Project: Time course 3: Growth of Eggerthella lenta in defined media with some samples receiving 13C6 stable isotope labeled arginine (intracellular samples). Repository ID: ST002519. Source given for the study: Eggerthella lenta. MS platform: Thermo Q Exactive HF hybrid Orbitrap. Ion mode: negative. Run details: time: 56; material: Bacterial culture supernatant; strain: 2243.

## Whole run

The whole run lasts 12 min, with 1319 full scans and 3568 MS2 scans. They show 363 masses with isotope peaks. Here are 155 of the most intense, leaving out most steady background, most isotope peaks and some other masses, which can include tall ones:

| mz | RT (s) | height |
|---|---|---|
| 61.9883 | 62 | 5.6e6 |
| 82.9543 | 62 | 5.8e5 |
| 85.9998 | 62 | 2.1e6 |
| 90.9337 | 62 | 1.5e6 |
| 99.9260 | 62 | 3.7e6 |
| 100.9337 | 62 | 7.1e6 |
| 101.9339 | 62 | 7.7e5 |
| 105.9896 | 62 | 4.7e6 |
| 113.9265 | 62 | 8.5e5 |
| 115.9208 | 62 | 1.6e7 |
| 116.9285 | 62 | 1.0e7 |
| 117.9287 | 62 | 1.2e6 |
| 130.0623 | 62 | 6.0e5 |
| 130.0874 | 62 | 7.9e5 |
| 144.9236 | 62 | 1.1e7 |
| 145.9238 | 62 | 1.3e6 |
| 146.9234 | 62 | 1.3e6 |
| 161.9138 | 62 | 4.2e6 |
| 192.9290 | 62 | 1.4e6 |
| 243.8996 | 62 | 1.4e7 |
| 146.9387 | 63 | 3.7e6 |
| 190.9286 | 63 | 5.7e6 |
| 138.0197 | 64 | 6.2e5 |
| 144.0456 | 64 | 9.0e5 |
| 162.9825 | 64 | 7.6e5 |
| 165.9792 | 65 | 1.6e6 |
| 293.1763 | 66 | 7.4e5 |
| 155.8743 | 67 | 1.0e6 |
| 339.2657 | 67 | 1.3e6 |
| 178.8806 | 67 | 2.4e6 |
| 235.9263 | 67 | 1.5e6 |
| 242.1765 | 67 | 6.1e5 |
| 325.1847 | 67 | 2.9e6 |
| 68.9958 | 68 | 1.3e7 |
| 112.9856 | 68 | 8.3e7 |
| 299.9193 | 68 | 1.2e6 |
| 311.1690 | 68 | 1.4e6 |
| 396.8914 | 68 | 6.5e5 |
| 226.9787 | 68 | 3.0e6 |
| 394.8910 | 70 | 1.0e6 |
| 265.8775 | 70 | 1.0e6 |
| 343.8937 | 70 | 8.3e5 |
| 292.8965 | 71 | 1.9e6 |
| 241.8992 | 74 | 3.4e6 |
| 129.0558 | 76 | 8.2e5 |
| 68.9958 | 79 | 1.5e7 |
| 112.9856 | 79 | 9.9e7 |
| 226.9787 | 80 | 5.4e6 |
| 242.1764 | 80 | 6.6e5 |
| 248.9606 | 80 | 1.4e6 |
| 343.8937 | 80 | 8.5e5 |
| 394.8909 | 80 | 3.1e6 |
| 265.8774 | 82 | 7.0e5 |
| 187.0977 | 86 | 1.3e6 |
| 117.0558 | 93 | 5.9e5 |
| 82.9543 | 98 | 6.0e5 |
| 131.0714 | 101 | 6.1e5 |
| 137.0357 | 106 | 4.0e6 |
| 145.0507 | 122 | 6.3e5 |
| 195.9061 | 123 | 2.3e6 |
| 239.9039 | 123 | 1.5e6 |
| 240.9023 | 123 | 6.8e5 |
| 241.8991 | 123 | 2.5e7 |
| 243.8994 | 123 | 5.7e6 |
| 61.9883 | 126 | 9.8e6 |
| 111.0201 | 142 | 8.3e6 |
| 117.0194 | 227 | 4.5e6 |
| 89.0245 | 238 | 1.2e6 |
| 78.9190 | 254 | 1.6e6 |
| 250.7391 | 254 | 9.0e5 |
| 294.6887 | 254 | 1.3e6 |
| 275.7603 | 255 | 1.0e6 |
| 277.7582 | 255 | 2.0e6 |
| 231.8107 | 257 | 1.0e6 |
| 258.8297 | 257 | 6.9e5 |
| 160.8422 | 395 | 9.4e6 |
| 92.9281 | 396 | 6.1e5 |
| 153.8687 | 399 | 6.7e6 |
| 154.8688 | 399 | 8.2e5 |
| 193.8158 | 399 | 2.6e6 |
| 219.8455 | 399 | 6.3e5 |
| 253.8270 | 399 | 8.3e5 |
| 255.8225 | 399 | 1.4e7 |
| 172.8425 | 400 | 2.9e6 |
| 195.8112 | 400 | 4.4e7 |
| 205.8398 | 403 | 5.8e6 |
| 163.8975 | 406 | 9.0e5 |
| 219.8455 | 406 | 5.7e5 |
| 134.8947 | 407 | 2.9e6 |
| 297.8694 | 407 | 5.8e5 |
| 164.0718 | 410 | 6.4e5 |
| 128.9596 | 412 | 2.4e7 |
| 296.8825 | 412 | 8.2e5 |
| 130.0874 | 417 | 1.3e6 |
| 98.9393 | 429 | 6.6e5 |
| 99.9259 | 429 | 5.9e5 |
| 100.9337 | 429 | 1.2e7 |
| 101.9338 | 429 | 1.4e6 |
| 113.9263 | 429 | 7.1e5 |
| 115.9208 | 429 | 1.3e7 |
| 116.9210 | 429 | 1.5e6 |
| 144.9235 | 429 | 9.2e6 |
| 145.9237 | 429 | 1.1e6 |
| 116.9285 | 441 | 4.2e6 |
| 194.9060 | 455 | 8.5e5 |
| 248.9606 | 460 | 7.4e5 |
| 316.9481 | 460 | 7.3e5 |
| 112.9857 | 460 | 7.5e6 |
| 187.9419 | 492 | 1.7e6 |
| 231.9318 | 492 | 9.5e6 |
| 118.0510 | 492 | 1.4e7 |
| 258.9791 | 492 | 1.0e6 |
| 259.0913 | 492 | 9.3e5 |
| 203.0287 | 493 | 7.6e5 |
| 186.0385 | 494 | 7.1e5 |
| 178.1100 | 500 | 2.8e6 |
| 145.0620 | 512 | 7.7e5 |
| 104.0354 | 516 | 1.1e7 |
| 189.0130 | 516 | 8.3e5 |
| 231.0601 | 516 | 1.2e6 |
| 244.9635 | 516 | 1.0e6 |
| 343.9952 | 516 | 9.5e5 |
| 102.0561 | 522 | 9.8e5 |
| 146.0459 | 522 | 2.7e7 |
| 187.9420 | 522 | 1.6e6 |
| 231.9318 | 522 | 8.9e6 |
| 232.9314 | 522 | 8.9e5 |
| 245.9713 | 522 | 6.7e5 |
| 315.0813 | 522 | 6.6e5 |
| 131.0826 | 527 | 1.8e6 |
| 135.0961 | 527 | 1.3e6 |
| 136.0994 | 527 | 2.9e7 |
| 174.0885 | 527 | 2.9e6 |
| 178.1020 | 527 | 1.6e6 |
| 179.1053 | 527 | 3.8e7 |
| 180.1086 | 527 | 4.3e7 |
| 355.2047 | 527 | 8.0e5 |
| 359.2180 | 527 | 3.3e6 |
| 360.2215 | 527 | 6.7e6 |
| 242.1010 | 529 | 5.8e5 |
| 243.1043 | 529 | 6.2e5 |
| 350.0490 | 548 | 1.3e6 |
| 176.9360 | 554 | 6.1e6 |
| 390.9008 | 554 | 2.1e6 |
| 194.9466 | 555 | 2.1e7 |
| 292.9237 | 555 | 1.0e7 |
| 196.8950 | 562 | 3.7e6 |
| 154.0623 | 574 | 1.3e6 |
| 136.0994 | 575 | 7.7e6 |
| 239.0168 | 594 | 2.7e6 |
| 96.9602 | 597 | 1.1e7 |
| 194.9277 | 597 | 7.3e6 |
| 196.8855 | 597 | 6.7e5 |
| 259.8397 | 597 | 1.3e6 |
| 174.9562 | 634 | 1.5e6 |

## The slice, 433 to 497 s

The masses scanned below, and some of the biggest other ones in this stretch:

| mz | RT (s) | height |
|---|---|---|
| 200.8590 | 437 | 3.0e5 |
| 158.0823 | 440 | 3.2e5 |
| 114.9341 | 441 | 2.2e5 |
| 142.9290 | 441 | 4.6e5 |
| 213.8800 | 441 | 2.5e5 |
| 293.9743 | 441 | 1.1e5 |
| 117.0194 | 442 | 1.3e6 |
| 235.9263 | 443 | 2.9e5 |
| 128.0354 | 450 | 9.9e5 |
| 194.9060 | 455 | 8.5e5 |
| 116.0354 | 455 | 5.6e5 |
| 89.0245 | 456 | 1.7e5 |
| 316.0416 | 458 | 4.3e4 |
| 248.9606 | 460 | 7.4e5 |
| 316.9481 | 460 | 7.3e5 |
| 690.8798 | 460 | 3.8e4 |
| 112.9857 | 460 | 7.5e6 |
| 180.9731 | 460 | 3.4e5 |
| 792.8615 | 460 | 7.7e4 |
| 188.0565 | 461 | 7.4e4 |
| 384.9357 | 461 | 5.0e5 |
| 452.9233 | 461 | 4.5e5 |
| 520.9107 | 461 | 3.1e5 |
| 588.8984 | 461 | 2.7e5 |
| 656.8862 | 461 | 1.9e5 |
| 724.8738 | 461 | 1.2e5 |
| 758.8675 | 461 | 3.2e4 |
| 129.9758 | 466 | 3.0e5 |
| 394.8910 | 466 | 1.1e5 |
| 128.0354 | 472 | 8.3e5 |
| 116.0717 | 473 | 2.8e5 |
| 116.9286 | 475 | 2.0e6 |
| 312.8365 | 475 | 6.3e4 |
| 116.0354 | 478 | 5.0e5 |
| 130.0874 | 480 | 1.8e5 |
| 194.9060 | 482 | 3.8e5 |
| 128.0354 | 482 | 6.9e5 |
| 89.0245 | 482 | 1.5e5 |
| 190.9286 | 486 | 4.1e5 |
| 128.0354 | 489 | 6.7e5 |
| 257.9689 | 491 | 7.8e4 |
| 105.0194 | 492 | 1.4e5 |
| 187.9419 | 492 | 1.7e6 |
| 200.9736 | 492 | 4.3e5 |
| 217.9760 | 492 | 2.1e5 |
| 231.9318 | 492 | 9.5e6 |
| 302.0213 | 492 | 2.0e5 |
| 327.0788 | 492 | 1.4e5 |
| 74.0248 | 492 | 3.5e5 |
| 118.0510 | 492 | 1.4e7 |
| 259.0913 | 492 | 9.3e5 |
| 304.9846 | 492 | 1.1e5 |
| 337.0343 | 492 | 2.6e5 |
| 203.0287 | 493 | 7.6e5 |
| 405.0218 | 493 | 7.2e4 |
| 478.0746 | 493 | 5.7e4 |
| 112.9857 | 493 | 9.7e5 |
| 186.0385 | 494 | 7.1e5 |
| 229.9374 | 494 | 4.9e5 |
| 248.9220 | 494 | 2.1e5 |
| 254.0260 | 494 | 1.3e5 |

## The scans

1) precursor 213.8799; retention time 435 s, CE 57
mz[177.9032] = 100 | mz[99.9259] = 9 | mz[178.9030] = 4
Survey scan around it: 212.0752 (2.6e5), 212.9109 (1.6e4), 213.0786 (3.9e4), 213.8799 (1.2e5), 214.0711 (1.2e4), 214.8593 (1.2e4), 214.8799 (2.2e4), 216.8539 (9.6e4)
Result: Reads as inorganic or metal-containing ion. (p = 0.80)

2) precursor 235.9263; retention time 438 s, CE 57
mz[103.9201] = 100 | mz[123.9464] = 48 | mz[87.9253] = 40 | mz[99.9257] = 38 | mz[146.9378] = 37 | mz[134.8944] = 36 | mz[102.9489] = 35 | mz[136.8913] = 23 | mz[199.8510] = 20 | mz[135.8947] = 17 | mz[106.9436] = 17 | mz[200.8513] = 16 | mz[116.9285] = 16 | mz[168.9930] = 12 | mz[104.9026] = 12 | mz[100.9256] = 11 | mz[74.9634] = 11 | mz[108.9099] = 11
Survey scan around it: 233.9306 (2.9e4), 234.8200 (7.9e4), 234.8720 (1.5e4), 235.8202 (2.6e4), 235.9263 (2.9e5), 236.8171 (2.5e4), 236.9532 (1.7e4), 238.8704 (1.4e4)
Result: Reads as inorganic or metal-containing ion. (p = 0.80)

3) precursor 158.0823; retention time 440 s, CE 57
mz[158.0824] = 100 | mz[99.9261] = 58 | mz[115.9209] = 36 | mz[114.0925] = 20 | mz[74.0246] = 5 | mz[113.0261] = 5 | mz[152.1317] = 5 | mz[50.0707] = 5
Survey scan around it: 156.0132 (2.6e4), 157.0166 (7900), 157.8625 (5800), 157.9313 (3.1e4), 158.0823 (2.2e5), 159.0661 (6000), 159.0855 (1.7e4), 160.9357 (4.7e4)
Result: Reads as inorganic or metal-containing ion. (p = 0.80)

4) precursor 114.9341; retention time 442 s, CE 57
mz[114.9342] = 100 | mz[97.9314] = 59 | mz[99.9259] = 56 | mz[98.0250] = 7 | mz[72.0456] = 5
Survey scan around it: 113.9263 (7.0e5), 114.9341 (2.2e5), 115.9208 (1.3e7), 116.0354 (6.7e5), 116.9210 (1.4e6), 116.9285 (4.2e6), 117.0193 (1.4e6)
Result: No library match. Formula: undetermined.

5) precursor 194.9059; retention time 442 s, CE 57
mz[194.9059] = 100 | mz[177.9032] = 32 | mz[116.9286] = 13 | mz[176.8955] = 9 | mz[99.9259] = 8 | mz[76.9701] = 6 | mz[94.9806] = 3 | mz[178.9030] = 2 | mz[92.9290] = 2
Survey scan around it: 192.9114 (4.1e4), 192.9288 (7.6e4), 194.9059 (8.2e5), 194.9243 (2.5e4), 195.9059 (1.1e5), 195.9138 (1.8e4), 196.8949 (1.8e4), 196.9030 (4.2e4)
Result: Reads as inorganic or metal-containing ion. (p = 0.80)

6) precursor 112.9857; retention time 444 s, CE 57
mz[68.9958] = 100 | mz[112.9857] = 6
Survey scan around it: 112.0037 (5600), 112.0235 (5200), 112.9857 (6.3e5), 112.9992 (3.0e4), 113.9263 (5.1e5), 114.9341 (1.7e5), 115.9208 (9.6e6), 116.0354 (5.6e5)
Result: Tentatively Trifluoroacetic acid, O=C(O)C(F)(F)F (C2HF3O2, [M-H]-). (p = 0.59). Class: Carboxylic acids and derivatives. This scan alone may not settle the call.
Candidates for C2HF3O2 [M-H]-, with the chance of each: Trifluoroacetic acid, O=C(O)C(F)(F)F, p=0.59; 2,2-difluoro-2-hydroxyacetyl fluoride, O=C(F)C(O)(F)F, p=0.06; 3,3,4-trifluorodioxetane, FC1OOC1(F)F, p=0.05; something else, p=0.30
Peaks: 112.9857 C2F3O2- precursor; 68.9958 CF3- (loss of CO2)

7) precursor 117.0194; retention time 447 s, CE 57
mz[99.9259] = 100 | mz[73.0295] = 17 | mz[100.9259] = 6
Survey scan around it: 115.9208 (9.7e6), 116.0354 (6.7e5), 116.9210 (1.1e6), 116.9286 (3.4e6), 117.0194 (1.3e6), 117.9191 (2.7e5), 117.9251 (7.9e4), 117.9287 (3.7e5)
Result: The ion is C4H5O4-. The spectrum may be mixed.

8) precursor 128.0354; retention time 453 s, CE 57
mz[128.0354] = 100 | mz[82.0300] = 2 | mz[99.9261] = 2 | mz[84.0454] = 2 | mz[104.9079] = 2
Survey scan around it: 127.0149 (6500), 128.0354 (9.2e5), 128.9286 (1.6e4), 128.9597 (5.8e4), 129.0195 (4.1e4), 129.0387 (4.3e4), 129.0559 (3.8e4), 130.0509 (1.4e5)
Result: The ion is C5H6NO3-. (p = 1.00).
Peaks: 128.0354 C5H6NO3- precursor; 84.0454 C4H6NO- (loss of CO2); 82.0300 C4H4NO- (loss of CH2O2)

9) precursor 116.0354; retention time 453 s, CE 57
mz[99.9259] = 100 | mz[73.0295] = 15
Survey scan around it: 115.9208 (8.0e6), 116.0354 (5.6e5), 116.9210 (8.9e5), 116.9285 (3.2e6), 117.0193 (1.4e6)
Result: The ion is C4H6NO3-. Some main peaks are unassigned, so the spectrum may be mixed. The spectrum may be mixed.

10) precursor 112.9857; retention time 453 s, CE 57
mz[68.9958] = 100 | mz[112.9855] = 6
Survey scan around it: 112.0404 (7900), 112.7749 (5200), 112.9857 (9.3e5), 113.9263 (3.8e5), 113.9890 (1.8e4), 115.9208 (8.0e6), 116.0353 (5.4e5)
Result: Tentatively Trifluoroacetic acid, O=C(O)C(F)(F)F (C2HF3O2, [M-H]-). (p = 0.55). Class: Carboxylic acids and derivatives. This scan alone may not settle the call.
Candidates for C2HF3O2 [M-H]-, with the chance of each: Trifluoroacetic acid, O=C(O)C(F)(F)F, p=0.55; 2,2-difluoro-2-hydroxyacetyl fluoride, O=C(F)C(O)(F)F, p=0.08; something else, p=0.37
Peaks: 112.9855 C2F3O2- precursor; 68.9958 CF3- (loss of CO2)

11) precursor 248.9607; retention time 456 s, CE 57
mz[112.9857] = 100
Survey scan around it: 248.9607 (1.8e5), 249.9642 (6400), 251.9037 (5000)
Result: This mass peaks at the same time as that of scan 6, and together they fit one molecule, C2HF3O2, as [M-H]- there and [2M+Na-2H]- here. Going by this scan only: Reads as inorganic or metal-containing ion. (p = 0.65)

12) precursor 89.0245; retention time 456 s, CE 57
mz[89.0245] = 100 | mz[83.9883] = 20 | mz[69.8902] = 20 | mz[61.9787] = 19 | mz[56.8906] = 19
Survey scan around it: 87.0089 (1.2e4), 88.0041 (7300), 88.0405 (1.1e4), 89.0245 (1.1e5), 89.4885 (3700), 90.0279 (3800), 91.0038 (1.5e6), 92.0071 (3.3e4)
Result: Ion formula probably C3H5O3-.

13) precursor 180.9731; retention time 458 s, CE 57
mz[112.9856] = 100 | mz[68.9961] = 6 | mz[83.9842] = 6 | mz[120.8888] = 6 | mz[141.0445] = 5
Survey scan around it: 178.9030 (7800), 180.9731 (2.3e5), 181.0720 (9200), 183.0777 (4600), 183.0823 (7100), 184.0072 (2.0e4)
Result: This mass peaks at the same time as that of scan 6, and together they fit one molecule, C2HF3O2, as [M-H]- there and [M-H+HCOONa]- here. [M-H+HCOONa]- of C2HF3O2, probably Trifluoroacetic acid, O=C(O)C(F)(F)F. This ion alone may not settle the call. (p = 0.77).
Peaks: 112.9856 C2F3O2- (loss of CHNaO2); 68.9961 CF3-

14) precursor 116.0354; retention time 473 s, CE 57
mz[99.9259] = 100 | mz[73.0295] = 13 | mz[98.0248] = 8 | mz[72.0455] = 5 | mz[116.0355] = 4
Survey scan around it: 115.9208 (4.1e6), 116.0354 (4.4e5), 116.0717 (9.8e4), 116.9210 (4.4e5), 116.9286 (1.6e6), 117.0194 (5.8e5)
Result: The ion is C4H6NO3-. Some main peaks are unassigned, so the spectrum may be mixed. The spectrum may be mixed.

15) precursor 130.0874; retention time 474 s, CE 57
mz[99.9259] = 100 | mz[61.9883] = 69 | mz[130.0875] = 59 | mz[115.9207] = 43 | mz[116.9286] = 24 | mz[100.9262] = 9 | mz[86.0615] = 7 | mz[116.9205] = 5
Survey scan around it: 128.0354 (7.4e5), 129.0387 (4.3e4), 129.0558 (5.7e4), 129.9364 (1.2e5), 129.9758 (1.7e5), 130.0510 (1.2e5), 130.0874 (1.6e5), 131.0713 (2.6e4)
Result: Ion formula probably C6H12NO2-. Some main peaks are unassigned, so the spectrum may be mixed. The spectrum may be mixed.

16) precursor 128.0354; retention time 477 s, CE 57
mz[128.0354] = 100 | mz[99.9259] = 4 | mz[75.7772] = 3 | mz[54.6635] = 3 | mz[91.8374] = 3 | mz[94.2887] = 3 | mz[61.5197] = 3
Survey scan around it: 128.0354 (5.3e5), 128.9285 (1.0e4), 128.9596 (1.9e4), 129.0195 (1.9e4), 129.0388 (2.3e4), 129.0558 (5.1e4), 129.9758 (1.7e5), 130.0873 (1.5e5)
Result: The ion is C5H6NO3-. This scan alone may not settle the call.

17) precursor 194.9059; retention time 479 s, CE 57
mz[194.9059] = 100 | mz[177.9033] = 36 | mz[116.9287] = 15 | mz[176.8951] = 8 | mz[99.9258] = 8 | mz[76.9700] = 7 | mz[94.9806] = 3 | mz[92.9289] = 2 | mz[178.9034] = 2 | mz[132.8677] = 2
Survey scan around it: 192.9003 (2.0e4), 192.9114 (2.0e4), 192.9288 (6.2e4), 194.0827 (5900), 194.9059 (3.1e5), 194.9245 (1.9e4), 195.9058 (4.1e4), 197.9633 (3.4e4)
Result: Reads as inorganic or metal-containing ion. (p = 0.80)

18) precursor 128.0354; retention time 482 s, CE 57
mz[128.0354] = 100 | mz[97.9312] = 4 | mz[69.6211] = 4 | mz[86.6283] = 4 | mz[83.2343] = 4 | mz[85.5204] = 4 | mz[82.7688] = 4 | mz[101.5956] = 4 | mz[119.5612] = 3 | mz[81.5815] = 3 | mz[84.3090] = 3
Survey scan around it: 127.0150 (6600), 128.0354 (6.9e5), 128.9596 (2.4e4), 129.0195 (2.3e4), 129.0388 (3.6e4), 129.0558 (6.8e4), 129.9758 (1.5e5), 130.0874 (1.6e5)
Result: The ion is C5H6NO3-. This scan alone may not settle the call.

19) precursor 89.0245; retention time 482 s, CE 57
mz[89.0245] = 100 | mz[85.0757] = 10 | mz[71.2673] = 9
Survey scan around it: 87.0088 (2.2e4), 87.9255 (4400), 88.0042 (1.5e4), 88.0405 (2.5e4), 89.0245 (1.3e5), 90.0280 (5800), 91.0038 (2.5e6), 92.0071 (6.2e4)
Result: Ion formula probably C3H5O3-. This scan alone may not settle the call.

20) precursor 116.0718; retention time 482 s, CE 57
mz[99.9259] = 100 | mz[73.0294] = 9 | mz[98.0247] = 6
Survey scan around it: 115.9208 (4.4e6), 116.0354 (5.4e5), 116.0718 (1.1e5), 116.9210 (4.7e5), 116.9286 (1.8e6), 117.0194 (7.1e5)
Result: The ion is C5H10NO2-. Some main peaks are unassigned, so the spectrum may be mixed. The spectrum may be mixed.

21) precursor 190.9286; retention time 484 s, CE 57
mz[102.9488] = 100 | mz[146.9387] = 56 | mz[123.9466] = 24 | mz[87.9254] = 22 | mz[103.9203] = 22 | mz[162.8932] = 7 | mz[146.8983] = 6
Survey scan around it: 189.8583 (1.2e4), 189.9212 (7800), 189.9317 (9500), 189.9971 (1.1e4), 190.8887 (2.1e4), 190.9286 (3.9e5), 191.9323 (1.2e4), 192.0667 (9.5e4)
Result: Reads as inorganic or metal-containing ion. (p = 0.80)

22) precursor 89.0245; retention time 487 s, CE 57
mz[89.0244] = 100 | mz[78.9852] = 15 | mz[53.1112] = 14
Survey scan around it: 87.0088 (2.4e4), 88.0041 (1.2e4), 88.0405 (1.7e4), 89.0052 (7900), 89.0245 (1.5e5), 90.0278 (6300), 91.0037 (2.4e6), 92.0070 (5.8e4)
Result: Ion formula probably C3H5O3-. This scan alone may not settle the call.

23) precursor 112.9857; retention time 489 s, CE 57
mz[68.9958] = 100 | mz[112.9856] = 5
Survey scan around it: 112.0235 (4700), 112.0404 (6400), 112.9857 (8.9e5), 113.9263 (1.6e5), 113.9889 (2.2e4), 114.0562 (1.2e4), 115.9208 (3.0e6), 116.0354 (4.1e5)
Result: Tentatively Trifluoroacetic acid, O=C(O)C(F)(F)F (C2HF3O2, [M-H]-). (p = 0.60). Class: Carboxylic acids and derivatives.
Candidates for C2HF3O2 [M-H]-, with the chance of each: Trifluoroacetic acid, O=C(O)C(F)(F)F, p=0.60; 2,2-difluoro-2-hydroxyacetyl fluoride, O=C(F)C(O)(F)F, p=0.07; 3,3,4-trifluorodioxetane, FC1OOC1(F)F, p=0.05; something else, p=0.28
Peaks: 112.9856 C2F3O2- precursor; 68.9958 CF3- (loss of CO2)

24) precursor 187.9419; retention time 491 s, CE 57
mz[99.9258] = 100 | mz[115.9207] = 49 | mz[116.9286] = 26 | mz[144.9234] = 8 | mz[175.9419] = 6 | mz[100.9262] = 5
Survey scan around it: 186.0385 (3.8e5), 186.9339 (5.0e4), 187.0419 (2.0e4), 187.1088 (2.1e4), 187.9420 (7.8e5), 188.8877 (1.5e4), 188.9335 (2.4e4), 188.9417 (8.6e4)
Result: Reads as inorganic or metal-containing ion. (p = 0.80)

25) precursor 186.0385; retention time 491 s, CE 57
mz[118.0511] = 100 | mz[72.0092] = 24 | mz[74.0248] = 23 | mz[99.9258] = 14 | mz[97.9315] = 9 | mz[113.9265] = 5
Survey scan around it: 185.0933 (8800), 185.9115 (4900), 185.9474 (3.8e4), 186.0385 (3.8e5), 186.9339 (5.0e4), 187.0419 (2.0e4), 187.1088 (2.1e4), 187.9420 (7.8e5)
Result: [M-H+HCOONa]- of C4H9NO3, probably threonine, CC(O)C(N)C(=O)O. This ion alone may not settle the call. (p = 0.82).
Peaks: 118.0511 C4H8NO3- (loss of CHNaO2); 74.0248 C2H4NO2- glycinate; 72.0092 C2H2NO2-

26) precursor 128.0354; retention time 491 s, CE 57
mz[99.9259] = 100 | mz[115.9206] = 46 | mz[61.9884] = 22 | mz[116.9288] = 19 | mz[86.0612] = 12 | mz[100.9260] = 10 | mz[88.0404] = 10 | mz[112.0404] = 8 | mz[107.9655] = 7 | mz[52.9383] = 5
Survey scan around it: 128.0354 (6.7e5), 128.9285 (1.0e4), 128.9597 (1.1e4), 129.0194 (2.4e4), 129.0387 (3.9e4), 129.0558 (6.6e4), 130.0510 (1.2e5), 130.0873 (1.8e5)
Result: Ion formula probably C5H6NO3-. Some main peaks are unassigned, so the spectrum may be mixed.

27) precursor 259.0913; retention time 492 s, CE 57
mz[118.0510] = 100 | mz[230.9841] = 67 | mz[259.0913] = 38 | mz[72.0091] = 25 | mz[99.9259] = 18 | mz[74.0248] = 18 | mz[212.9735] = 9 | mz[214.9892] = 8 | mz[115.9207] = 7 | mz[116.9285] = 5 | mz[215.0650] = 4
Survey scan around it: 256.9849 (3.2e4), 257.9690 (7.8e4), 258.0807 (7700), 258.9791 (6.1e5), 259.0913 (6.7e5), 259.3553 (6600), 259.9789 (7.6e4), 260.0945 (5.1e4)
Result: Appears at about the same time as scan 25, and together they fit one molecule, C4H9NO3, as [M-H+HCOONa]- there and [2M+Na-2H]- here. From this scan alone: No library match. Formula: undetermined.

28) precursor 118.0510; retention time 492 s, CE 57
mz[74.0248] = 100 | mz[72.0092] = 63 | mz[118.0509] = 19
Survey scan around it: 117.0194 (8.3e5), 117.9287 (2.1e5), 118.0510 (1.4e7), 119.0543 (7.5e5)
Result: Appears at about the same time as scan 25, and the two masses fit one molecule, C4H9NO3, as [M-H+HCOONa]- there and [M-H]- here. [M-H]- of C4H9NO3: threonine, CC(O)C(N)C(=O)O. (p = 0.93). Class: Carboxylic acids and derivatives.
Candidates for C4H9NO3 [M-H]-, with the chance of each: threonine, CC(O)C(N)C(=O)O, p=0.93; something else, p=0.07
Peaks: 118.0509 C4H8NO3- precursor; 74.0248 C2H4NO2- glycinate; 72.0092 C2H2NO2- (loss of C2H6O)

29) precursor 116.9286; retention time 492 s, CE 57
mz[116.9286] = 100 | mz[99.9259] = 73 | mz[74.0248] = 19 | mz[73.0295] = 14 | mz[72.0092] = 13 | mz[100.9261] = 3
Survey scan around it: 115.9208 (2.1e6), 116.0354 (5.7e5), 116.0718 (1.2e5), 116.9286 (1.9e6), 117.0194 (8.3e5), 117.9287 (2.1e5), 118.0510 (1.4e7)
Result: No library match. Formula: undetermined.

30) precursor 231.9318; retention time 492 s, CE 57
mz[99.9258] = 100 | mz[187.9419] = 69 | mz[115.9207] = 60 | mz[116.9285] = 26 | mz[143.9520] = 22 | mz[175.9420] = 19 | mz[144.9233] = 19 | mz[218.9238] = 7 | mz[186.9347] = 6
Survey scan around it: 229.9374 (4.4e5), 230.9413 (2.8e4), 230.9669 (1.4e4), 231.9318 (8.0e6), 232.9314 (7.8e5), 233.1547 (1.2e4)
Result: Reads as inorganic or metal-containing ion. (p = 0.80)

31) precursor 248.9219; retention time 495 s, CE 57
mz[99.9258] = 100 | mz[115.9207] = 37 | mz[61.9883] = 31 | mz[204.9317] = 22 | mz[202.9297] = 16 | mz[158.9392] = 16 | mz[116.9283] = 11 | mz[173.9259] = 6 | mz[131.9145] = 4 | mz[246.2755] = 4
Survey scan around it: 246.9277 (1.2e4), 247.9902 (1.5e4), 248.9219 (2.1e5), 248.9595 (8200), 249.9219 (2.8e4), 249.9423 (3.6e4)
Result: Reads as inorganic or metal-containing ion. (p = 0.80)

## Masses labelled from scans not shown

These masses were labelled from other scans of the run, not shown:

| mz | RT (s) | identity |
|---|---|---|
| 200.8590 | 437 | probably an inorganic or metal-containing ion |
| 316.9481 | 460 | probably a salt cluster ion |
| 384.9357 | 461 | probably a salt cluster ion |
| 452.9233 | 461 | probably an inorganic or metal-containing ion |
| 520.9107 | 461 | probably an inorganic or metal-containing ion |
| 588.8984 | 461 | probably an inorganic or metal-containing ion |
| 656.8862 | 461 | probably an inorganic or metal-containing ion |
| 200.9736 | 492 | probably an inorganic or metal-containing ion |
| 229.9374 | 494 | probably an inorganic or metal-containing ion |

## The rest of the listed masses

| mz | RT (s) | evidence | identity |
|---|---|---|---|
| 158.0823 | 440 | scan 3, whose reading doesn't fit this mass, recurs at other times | unknown (perhaps background, or a peak's tail) |
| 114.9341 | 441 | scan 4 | unknown |
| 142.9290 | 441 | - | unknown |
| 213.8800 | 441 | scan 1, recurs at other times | probably an inorganic or metal-containing ion (perhaps background, or a peak's tail) |
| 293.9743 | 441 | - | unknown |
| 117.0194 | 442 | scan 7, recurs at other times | probably C4H5O4- (the spectrum may be mixed) (perhaps background, or a peak's tail) |
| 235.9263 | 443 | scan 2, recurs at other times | probably an inorganic or metal-containing ion (perhaps background, or a peak's tail) |
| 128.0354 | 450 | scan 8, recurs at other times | C5H6NO3- (perhaps background, or a peak's tail) |
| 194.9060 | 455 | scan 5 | probably an inorganic or metal-containing ion |
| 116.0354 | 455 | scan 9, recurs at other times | probably C4H6NO3- (the spectrum may be mixed) (perhaps background, or a peak's tail) |
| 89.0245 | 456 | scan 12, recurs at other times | tentatively C3H5O3- (perhaps background, or a peak's tail) |
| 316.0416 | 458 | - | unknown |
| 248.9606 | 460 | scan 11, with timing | probably [2M+Na-2H]- of the molecule that gives 180.9731 (likely Trifluoroacetic acid), usually a lab contaminant |
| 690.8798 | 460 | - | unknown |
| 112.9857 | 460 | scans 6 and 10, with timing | probably [M-H]- of the molecule that gives 180.9731 (likely Trifluoroacetic acid), usually a lab contaminant |
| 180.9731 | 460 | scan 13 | likely Trifluoroacetic acid, C2HF3O2 [M-H+HCOONa]-, usually a lab contaminant |
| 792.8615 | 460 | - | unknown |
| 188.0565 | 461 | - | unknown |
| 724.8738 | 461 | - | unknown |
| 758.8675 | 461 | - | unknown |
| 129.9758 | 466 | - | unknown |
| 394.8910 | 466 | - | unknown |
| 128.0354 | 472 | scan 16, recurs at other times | probably C5H6NO3- (perhaps background, or a peak's tail) |
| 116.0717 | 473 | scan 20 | probably C5H10NO2- (the spectrum may be mixed) |
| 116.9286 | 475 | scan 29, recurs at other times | unknown (perhaps background, or a peak's tail) |
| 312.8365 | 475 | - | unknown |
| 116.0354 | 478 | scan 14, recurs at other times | probably C4H6NO3- (the spectrum may be mixed) (perhaps background, or a peak's tail) |
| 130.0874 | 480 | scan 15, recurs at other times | tentatively C6H12NO2- (the spectrum may be mixed) (perhaps background, or a peak's tail) |
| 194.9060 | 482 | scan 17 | probably an inorganic or metal-containing ion |
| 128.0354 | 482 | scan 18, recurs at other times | probably C5H6NO3- (perhaps background, or a peak's tail) |
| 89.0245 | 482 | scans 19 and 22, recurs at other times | tentatively C3H5O3- (perhaps background, or a peak's tail) |
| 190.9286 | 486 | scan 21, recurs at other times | probably an inorganic or metal-containing ion (perhaps background, or a peak's tail) |
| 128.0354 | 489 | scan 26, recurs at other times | tentatively C5H6NO3- (the spectrum may be mixed) (perhaps background, or a peak's tail) |
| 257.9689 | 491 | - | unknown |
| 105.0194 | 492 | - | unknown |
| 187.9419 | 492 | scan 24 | probably an inorganic or metal-containing ion |
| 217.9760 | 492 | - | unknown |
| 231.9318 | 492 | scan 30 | probably an inorganic or metal-containing ion |
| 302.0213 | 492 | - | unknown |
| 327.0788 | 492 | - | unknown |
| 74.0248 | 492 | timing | probably an in-source fragment of the molecule that gives 118.0510 (threonine) |
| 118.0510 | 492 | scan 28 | threonine, C4H9NO3 [M-H]- |
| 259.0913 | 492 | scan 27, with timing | probably [2M+Na-2H]- of the molecule that gives 118.0510 (threonine) |
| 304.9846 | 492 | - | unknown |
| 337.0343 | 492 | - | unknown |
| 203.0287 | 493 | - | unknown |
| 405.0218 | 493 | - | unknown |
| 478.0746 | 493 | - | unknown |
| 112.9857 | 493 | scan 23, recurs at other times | tentatively Trifluoroacetic acid, C2HF3O2 [M-H]-, usually a lab contaminant (perhaps background, or a peak's tail) |
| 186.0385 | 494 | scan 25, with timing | probably [M-H+HCOONa]- of the molecule that gives 118.0510 (threonine) |
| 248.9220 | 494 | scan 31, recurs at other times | probably an inorganic or metal-containing ion (perhaps background, or a peak's tail) |
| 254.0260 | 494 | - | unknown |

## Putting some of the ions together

- At 460 s, 3 masses probably come from one molecule, likely Trifluoroacetic acid (C2HF3O2), usually a lab contaminant: 180.9731 [M-H+HCOONa]-, 112.9857 [M-H]- and 248.9606 [2M+Na-2H]-.
- At 492 s, 4 masses probably come from one molecule, threonine (C4H9NO3): 118.0510 [M-H]-, 186.0385 [M-H+HCOONa]-, 259.0913 [2M+Na-2H]- and 74.0248 fragment.